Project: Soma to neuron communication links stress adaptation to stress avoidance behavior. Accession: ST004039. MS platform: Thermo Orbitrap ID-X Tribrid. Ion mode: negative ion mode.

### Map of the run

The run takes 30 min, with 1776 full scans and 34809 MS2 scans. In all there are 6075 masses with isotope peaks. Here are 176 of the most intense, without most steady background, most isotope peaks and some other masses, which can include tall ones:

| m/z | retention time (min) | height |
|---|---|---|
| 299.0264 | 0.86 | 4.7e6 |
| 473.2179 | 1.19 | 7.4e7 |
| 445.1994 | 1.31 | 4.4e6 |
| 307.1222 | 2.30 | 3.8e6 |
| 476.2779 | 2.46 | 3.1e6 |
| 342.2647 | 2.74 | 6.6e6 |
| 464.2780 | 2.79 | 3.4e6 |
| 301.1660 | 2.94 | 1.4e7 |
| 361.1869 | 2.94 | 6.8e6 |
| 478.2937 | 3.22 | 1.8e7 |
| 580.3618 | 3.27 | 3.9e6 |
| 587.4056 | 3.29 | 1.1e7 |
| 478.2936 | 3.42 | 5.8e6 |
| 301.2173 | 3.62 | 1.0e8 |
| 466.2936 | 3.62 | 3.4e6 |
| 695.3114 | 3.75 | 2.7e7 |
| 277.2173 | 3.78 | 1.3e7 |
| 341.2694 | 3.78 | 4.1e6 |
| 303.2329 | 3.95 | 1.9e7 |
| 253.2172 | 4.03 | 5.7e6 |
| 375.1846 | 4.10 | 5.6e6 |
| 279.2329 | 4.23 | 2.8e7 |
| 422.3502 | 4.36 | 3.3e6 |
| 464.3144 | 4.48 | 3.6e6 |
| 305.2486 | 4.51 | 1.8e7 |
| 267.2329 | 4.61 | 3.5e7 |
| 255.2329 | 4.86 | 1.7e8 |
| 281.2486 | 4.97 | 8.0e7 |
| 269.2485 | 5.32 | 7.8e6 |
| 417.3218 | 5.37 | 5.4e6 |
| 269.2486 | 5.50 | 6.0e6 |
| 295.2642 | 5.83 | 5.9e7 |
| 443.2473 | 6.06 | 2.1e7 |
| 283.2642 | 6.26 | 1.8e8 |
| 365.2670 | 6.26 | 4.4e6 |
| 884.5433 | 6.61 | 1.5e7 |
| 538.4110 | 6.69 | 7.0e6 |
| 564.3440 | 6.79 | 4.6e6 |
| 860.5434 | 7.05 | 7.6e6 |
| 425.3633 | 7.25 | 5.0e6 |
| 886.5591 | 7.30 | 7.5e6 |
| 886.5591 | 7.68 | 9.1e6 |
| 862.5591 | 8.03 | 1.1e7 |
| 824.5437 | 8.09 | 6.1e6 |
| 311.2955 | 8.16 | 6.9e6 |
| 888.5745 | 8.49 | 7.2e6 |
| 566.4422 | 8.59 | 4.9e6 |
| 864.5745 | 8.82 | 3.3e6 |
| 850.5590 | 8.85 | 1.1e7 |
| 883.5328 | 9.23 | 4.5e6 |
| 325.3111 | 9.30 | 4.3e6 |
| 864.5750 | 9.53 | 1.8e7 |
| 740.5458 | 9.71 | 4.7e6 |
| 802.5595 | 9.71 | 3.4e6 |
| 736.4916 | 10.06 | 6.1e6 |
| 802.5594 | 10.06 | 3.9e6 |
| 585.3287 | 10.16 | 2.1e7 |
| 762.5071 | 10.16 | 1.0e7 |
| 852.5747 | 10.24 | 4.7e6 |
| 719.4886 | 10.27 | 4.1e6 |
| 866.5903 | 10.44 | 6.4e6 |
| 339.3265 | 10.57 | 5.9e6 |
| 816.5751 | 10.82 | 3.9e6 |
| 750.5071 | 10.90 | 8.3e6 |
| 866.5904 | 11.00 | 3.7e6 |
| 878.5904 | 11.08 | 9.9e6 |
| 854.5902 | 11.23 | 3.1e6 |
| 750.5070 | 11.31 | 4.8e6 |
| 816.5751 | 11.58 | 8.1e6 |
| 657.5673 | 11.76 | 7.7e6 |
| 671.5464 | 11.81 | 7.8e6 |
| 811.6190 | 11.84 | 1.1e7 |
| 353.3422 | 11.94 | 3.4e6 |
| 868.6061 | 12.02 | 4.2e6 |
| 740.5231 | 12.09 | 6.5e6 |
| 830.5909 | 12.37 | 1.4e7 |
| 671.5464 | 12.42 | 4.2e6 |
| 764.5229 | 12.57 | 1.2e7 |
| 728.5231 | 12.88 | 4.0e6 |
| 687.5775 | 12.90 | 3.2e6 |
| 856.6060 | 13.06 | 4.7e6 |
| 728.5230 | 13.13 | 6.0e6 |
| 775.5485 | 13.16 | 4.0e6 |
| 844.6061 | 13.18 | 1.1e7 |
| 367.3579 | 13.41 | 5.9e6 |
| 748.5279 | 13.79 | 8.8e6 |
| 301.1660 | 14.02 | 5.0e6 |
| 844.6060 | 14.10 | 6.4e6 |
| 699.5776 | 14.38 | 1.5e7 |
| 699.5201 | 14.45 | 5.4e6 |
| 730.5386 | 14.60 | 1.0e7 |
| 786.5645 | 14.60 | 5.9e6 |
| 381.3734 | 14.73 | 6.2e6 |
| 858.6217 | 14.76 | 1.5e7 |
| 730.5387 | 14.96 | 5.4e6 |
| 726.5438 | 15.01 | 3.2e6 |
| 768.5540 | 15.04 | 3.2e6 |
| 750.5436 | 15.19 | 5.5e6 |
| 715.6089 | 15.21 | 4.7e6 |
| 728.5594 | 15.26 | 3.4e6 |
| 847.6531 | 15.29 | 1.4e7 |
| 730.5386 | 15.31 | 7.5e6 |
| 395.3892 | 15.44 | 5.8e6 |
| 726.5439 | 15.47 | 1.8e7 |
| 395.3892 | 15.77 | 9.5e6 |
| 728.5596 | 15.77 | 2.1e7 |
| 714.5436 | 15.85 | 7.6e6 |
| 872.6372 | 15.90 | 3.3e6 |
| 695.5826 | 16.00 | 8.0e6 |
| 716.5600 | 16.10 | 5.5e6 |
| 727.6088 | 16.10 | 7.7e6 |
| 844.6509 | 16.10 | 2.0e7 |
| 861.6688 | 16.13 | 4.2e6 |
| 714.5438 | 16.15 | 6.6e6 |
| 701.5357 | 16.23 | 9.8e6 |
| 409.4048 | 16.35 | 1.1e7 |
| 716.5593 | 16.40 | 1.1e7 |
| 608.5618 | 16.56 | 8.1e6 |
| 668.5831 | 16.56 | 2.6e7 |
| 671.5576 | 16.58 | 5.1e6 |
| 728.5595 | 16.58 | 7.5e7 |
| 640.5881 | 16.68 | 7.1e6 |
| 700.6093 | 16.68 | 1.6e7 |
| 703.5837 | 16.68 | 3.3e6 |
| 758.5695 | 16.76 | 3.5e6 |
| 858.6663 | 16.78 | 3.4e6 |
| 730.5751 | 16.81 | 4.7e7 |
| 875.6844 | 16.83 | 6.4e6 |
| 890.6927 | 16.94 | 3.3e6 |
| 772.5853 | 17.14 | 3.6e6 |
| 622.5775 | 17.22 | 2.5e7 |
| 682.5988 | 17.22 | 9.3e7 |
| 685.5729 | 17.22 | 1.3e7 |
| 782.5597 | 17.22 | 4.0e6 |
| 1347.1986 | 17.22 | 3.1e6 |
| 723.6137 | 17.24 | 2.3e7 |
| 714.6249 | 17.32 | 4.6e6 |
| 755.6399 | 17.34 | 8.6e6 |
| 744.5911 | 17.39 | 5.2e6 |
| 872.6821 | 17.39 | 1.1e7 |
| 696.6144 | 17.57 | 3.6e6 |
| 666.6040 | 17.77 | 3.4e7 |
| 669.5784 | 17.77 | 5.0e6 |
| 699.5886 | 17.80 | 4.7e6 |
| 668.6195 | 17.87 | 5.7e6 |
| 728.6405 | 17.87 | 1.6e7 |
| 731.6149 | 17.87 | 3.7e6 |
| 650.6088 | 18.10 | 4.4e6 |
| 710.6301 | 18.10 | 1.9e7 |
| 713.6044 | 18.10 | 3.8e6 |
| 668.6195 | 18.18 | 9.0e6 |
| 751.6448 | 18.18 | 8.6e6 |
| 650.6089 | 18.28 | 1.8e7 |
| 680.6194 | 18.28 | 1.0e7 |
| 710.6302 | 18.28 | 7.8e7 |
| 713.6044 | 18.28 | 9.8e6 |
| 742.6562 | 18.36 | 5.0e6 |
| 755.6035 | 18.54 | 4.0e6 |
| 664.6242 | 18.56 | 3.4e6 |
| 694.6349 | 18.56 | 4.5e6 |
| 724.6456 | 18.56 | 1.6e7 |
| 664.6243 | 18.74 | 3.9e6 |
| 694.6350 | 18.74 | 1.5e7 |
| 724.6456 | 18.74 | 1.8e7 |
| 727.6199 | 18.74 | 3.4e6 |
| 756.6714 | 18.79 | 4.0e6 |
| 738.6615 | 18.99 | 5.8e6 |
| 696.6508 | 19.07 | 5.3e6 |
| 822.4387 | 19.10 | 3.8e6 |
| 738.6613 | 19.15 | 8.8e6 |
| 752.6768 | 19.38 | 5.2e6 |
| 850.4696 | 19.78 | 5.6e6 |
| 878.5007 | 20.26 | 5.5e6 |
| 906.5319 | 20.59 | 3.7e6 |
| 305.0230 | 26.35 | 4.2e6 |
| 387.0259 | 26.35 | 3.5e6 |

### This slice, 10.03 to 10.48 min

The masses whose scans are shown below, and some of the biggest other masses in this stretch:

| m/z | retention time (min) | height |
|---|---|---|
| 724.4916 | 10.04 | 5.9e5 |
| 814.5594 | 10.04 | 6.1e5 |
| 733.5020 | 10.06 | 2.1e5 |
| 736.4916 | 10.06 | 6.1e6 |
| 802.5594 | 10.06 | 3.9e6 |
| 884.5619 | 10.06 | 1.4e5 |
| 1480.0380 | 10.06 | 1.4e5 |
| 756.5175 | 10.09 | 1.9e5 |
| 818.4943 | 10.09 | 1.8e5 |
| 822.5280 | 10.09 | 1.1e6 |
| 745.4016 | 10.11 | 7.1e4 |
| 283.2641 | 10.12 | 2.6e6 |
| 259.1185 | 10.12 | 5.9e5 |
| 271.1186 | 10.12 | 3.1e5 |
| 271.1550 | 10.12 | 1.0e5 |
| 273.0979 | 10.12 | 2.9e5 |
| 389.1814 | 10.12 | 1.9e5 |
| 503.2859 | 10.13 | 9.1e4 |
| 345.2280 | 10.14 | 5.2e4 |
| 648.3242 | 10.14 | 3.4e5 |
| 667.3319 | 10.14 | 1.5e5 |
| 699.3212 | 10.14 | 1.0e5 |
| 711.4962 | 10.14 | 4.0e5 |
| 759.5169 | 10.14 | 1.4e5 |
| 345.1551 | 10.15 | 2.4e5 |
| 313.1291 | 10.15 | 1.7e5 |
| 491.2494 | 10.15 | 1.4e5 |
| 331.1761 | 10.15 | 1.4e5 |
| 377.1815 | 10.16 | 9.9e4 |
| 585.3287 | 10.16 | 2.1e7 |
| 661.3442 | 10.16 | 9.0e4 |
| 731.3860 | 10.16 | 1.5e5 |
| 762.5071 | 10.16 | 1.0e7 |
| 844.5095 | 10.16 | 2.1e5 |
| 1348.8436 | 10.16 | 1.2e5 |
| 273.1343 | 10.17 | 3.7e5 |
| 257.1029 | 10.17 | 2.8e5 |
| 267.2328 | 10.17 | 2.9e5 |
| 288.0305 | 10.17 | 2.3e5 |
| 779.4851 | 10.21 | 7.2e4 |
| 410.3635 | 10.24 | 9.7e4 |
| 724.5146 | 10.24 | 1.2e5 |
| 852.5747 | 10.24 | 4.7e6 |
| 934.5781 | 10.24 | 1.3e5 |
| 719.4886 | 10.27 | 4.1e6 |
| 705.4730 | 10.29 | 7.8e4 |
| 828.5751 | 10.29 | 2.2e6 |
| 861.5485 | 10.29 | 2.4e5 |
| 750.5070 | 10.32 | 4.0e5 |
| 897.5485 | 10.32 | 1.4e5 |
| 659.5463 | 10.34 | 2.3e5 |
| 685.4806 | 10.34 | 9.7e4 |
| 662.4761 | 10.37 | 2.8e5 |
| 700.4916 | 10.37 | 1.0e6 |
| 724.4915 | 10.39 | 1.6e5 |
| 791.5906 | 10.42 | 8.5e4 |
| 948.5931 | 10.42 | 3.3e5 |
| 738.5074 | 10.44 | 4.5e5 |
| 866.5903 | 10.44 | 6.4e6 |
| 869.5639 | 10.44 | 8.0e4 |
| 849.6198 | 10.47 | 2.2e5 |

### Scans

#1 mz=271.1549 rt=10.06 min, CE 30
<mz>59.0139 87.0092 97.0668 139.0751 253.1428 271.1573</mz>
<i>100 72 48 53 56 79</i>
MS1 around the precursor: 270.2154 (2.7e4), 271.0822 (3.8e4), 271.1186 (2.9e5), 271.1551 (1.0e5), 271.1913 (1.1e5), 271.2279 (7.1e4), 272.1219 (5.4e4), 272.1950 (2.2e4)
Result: The ion is C14H23O5-.
Assigned peaks: 59.0139 = C2H3O2-; 87.0092 = C3H3O3-; 97.0668 = C6H9O-; 271.1573 = C14H23O5- (precursor)

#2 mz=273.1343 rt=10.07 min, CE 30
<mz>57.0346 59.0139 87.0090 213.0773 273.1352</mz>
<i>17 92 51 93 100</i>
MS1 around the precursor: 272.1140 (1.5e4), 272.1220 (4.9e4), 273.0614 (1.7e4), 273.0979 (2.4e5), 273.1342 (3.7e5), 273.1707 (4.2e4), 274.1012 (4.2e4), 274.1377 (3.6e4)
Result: The ion is C13H21O6-.
Assigned peaks: 57.0346 = C3H5O-; 59.0139 = C2H3O2-; 87.0090 = C3H3O3-; 213.0773 = C10H13O5- (C3H8O lost); 273.1352 = C13H21O6- (precursor)

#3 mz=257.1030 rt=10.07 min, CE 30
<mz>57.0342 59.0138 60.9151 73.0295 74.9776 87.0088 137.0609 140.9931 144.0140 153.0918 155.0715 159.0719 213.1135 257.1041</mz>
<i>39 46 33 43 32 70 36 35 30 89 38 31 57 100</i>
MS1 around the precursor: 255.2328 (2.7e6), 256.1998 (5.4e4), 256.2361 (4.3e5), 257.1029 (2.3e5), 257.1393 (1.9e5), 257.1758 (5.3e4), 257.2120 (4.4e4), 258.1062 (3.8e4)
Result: The ion is C12H17O6-.
Assigned peaks: 57.0342 = C3H5O-; 59.0138 = C2H3O2-; 73.0295 = C3H5O2-; 87.0088 = C3H3O3-; 137.0609 = C8H9O2-; 153.0918 = C9H13O2-; 155.0715 = C8H11O3-; 213.1135 = C11H17O4- (CO2 lost); 257.1041 = C12H17O6- (precursor)

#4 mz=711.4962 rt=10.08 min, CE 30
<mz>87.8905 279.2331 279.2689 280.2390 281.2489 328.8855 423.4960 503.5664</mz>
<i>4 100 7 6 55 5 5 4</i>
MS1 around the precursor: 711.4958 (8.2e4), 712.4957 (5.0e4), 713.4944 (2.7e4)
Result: Ion C40H72O8P-, likely [M-H]- of C40H73O8P; structure open. Class: Glycerophospholipids.
Chance of each structure for C40H73O8P [M-H]-: CCCCCC=CCC=CCCCCCCCC(=O)OCC(COP(=O)(O)OC)OC(=O)CCCCCCCC=CCCCCCCCC (in silico) (10%); CCCCCC=CCC=CCCCCCCCCCC(=O)OC(COC(=O)CCCCCCCC=CCCCCCC)COP(=O)(O)OC (4%); CCCCCC=CCC=CCCCCCCCC(=O)OC(COC(=O)CCCCCCCC=CCCCCCCC)COP(=O)(O)OCC (3%); something else (83%)
Assigned peaks: 279.2331 = C18H31O2-; 279.2689 = C19H35O-; 281.2489 = C18H33O2-

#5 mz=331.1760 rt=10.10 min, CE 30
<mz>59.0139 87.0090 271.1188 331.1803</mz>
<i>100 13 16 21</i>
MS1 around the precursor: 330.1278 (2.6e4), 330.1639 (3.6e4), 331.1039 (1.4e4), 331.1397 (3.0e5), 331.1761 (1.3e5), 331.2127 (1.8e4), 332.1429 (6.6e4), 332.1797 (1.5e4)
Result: The ion is C16H27O7-.
Assigned peaks: 59.0139 = C2H3O2-; 87.0090 = C3H3O3-; 271.1188 = C13H19O6- (C3H8O lost)

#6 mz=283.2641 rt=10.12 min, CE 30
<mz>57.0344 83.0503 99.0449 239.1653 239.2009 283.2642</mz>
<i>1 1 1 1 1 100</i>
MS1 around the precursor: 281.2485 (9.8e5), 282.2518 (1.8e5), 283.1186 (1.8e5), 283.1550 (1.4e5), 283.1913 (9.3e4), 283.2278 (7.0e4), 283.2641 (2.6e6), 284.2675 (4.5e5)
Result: The ion is C18H35O2-. Class: Fatty Acyls.
Assigned peaks: 57.0344 = C3H5O-; 83.0503 = C5H7O-; 99.0449 = C5H7O2-; 239.2009 = C15H27O2- (C3H8 lost); 283.2642 = C18H35O2- (precursor)

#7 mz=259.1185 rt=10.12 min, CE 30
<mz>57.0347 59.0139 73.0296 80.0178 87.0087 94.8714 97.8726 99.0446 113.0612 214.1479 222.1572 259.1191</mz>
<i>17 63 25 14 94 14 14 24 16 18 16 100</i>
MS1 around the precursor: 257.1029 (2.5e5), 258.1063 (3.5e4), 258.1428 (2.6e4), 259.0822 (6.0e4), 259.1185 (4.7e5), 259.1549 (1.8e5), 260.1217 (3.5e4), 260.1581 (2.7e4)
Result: The ion is C12H19O6-.
Assigned peaks: 57.0347 = C3H5O-; 59.0139 = C2H3O2-; 73.0296 = C3H5O2-; 87.0087 = C3H3O3-; 99.0446 = C5H7O2-; 113.0612 = C6H9O2-; 259.1191 = C12H19O6- (precursor)

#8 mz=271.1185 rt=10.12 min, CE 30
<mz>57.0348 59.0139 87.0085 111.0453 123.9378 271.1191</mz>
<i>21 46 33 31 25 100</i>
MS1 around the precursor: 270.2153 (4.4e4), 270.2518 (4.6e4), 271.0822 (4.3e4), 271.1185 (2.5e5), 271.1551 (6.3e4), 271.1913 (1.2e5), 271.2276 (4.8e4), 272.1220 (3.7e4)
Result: The ion is C13H19O6-.
Assigned peaks: 57.0348 = C3H5O-; 59.0139 = C2H3O2-; 87.0085 = C3H3O3-; 111.0453 = C6H7O2-; 271.1191 = C13H19O6- (precursor)

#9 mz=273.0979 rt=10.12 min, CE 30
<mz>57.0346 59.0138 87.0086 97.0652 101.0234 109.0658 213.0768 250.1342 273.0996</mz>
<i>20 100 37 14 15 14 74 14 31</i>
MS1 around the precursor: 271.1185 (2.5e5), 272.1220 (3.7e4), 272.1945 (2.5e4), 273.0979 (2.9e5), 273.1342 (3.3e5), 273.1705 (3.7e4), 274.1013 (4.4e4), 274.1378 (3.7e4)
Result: The ion is C12H17O7-.
Assigned peaks: 57.0346 = C3H5O-; 59.0138 = C2H3O2-; 87.0086 = C3H3O3-; 97.0652 = C6H9O-; 101.0234 = C4H5O3-; 109.0658 = C7H9O-; 213.0768 = C10H13O5- (C2H4O2 lost); 273.0996 = C12H17O7- (precursor)

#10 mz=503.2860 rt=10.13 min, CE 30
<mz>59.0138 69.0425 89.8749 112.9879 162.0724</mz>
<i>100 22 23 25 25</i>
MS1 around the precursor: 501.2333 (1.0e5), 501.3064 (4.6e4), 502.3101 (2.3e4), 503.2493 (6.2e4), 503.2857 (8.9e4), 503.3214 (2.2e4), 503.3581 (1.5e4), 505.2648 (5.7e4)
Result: The ion is C25H43O10-. Another ion of the same compound would help confirm this.
Assigned peaks: 59.0138 = C2H3O2-; 112.9879 = C4HO4-

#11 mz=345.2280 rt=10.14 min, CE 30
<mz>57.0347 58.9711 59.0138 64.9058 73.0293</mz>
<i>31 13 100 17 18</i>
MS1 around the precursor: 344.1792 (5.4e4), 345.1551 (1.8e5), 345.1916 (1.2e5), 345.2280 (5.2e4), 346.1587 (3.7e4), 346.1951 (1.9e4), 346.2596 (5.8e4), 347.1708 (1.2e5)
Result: The ion is C18H33O6-.
Assigned peaks: 57.0347 = C3H5O-; 59.0138 = C2H3O2-; 73.0293 = C3H5O2-

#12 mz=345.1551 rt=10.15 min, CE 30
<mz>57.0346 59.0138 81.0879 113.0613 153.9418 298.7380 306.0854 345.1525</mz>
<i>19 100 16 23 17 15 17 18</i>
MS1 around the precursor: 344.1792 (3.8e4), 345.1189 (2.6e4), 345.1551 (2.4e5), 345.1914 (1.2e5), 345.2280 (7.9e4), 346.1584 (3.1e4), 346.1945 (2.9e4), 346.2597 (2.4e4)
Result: The ion is C16H25O8-.
Assigned peaks: 57.0346 = C3H5O-; 59.0138 = C2H3O2-; 113.0613 = C6H9O2-; 345.1525 = C16H25O8- (precursor)

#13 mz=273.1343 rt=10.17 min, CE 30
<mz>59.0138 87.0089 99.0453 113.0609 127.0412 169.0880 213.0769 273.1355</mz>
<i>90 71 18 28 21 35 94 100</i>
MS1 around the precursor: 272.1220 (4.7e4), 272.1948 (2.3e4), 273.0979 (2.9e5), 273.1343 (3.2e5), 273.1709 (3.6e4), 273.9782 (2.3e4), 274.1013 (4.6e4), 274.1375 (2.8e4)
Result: The ion is C13H21O6-.
Assigned peaks: 59.0138 = C2H3O2-; 87.0089 = C3H3O3-; 99.0453 = C5H7O2-; 113.0609 = C6H9O2-; 169.0880 = C9H13O3-; 213.0769 = C10H13O5- (C3H8O lost); 273.1355 = C13H21O6- (precursor)

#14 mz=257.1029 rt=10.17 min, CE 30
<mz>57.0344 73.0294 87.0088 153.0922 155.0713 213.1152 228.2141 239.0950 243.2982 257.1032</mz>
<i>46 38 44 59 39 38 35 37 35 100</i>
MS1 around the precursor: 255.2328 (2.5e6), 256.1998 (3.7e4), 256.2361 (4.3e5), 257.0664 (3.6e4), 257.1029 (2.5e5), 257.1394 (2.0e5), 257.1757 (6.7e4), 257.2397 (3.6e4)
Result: The ion is C12H17O6-.
Assigned peaks: 57.0344 = C3H5O-; 73.0294 = C3H5O2-; 87.0088 = C3H3O3-; 153.0922 = C9H13O2-; 155.0713 = C8H11O3-; 257.1032 = C12H17O6- (precursor)

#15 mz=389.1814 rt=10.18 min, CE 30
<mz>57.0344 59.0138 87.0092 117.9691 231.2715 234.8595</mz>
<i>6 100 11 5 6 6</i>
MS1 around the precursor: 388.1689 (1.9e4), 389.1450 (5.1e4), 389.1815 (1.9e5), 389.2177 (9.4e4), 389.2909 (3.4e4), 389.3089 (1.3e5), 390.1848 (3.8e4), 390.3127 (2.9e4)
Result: The ion is C18H29O9-.
Assigned peaks: 57.0344 = C3H5O-; 59.0138 = C2H3O2-; 87.0092 = C3H3O3-

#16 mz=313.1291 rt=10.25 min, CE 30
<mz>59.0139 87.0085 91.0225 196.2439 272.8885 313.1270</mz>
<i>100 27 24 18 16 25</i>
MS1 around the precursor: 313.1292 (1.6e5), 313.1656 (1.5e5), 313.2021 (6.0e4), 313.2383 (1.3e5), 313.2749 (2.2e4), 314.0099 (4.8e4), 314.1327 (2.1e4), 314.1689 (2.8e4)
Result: Ion formula probably C15H21O7-. The spectrum may be mixed.
Assigned peaks: 59.0139 = C2H3O2-; 87.0085 = C3H3O3-; 313.1270 = C15H21O7- (precursor)

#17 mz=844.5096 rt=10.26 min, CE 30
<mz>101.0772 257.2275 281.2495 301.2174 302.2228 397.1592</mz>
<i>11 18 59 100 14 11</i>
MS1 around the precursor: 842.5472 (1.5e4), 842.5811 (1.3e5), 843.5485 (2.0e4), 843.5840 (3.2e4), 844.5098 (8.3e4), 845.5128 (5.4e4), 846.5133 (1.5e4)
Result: Ion formula probably C45H76NNaO10P-. Another ion of the same compound would help confirm this.
Assigned peaks: 257.2275 = C19H29-; 281.2495 = C18H33O2-; 301.2174 = C20H29O2-; 397.1592 = C30H21O-

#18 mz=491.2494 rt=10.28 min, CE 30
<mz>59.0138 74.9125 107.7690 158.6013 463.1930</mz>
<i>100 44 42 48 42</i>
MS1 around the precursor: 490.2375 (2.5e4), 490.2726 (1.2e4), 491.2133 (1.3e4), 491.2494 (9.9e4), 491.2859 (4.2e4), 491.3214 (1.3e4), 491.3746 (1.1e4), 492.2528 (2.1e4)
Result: Ion formula probably C23H39O11-. Another ion of the same compound would help confirm this. Much of the strong signal is not assigned to this ion.

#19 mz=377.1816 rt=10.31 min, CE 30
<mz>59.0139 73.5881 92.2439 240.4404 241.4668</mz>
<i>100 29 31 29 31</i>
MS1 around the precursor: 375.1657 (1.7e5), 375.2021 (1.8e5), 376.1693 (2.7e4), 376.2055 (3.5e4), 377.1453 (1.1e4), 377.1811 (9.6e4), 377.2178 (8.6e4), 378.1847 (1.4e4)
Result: The ion is C17H29O9-. Another ion of the same compound would help confirm this. Much of the strong signal is not assigned to this ion. The spectrum may be mixed.

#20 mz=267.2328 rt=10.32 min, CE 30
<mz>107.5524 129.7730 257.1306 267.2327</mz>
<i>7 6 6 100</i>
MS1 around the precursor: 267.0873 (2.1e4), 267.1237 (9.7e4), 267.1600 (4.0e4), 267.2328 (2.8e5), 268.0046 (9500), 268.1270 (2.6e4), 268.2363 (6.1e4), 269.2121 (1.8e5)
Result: The ion is C17H31O2-. This scan alone may not settle the call.

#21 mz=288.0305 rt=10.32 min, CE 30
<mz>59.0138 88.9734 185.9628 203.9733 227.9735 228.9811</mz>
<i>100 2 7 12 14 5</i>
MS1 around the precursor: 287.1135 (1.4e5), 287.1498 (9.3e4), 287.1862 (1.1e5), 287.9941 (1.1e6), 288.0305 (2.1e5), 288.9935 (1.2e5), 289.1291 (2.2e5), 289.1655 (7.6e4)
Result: Ranked ion formulas (unconfirmed): C11H12Cl2N3O2-, score 0.09. The spectrum may be mixed.

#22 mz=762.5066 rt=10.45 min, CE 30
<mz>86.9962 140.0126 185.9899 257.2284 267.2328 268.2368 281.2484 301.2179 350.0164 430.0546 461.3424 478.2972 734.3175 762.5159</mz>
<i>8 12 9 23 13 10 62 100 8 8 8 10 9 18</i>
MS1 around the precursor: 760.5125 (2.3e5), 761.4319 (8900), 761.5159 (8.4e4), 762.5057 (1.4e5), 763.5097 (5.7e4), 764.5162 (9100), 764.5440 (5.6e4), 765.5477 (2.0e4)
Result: PE 18:1_20:5, C43H74NO8P, [M-H]-; phosphatidylethanolamine by its class-specific fragments. Double-bond positions are not determined.
Assigned peaks: 140.0126 = C2H7NO4P-; 257.2284 = C19H29-; 267.2328 = C17H31O2-; 281.2484 = C18H33O2-; 301.2179 = C20H29O2-; 461.3424 = C32H45O2-; 762.5159 = C43H73NO8P- (precursor)

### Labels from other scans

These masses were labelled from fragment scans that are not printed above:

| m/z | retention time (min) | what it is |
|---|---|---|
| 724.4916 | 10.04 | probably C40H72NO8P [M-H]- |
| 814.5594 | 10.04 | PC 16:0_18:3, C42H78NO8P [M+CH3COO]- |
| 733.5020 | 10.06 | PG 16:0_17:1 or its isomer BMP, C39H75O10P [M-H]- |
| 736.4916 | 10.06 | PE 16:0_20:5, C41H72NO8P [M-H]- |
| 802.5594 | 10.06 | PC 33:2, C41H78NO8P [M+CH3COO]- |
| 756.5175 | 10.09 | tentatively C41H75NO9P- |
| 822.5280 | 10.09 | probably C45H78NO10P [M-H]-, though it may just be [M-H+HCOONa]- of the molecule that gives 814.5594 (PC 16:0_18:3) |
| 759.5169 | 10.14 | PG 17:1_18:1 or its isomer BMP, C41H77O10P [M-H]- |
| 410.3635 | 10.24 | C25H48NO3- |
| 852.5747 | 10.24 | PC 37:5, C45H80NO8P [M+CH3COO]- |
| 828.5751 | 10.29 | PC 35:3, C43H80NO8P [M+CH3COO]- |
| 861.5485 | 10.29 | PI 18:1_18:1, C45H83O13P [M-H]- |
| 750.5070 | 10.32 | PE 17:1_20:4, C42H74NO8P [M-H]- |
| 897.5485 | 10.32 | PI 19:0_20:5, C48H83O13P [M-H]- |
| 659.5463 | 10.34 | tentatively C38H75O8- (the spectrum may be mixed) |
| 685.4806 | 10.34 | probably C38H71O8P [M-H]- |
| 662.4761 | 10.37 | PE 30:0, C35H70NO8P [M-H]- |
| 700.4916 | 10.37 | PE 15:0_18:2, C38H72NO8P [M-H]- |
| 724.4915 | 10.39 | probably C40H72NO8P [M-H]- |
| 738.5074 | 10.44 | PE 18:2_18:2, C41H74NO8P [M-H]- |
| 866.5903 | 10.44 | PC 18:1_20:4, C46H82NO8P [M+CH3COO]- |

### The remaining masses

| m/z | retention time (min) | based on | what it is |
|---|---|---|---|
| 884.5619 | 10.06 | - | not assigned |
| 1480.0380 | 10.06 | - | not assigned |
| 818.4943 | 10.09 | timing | probably [M-H+CH3COONa]- of the molecule that gives 736.4916 (PE 16:0_20:5) |
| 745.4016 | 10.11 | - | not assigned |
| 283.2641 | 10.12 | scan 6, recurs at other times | C18H35O2- (perhaps background, or a peak's tail) |
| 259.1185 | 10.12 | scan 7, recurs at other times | C12H19O6- (perhaps background, or a peak's tail) |
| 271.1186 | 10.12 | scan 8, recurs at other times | C13H19O6- (perhaps background, or a peak's tail) |
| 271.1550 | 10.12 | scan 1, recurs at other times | C14H23O5- (perhaps background, or a peak's tail) |
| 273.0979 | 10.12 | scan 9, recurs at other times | C12H17O7- (perhaps background, or a peak's tail) |
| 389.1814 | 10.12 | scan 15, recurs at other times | C18H29O9- (perhaps background, or a peak's tail) |
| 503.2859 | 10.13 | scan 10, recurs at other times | probably C25H43O10- (perhaps background, or a peak's tail) |
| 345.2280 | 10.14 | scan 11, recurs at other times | C18H33O6- (perhaps background, or a peak's tail) |
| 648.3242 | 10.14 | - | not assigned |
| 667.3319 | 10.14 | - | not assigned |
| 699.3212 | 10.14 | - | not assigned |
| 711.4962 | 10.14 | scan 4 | probably C40H73O8P [M-H]- |
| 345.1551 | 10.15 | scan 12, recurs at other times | C16H25O8- (perhaps background, or a peak's tail) |
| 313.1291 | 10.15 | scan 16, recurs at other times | tentatively C15H21O7- (the spectrum may be mixed) (perhaps background, or a peak's tail) |
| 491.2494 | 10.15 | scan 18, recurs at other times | tentatively C23H39O11- (the spectrum may be mixed) (perhaps background, or a peak's tail) |
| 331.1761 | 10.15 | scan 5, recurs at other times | C16H27O7- (perhaps background, or a peak's tail) |
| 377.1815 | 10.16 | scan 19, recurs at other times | probably C17H29O9- (the spectrum may be mixed) (perhaps background, or a peak's tail) |
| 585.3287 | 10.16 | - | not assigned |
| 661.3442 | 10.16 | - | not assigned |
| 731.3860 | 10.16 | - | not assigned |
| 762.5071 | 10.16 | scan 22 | PE 18:1_20:5, C43H74NO8P [M-H]- |
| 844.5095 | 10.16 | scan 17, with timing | probably [M-H+CH3COONa]- of the molecule that gives 762.5071 (PE 18:1_20:5) |
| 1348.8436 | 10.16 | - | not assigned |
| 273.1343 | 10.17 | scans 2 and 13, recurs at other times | C13H21O6- (perhaps background, or a peak's tail) |
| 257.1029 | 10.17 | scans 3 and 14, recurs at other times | C12H17O6- (perhaps background, or a peak's tail) |
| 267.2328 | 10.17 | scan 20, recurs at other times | probably C17H31O2- (perhaps background, or a peak's tail) |
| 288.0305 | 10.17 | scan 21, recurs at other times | not assigned (perhaps background, or a peak's tail) |
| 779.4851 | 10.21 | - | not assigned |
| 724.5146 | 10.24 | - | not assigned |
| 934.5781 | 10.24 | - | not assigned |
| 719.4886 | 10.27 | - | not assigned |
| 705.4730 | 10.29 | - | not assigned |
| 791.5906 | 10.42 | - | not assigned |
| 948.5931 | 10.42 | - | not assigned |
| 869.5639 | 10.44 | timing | probably [M+NO3]- of the molecule that gives 866.5903 (PC 18:1_20:4) |
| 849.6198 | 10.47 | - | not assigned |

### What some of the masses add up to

- At 10.06 min, 2 masses probably come from one molecule, PE 16:0_20:5 (C41H72NO8P): 736.4916 [M-H]- and 818.4943 [M-H+CH3COONa]-.
- At 10.16 min, 2 masses probably come from one molecule, PE 18:1_20:5 (C43H74NO8P): 762.5071 [M-H]- and 844.5095 [M-H+CH3COONa]-.
- At 10.44 min, 2 masses probably come from one molecule, PC 18:1_20:4 (C46H82NO8P): 866.5903 [M+CH3COO]- and 869.5639 [M+NO3]-.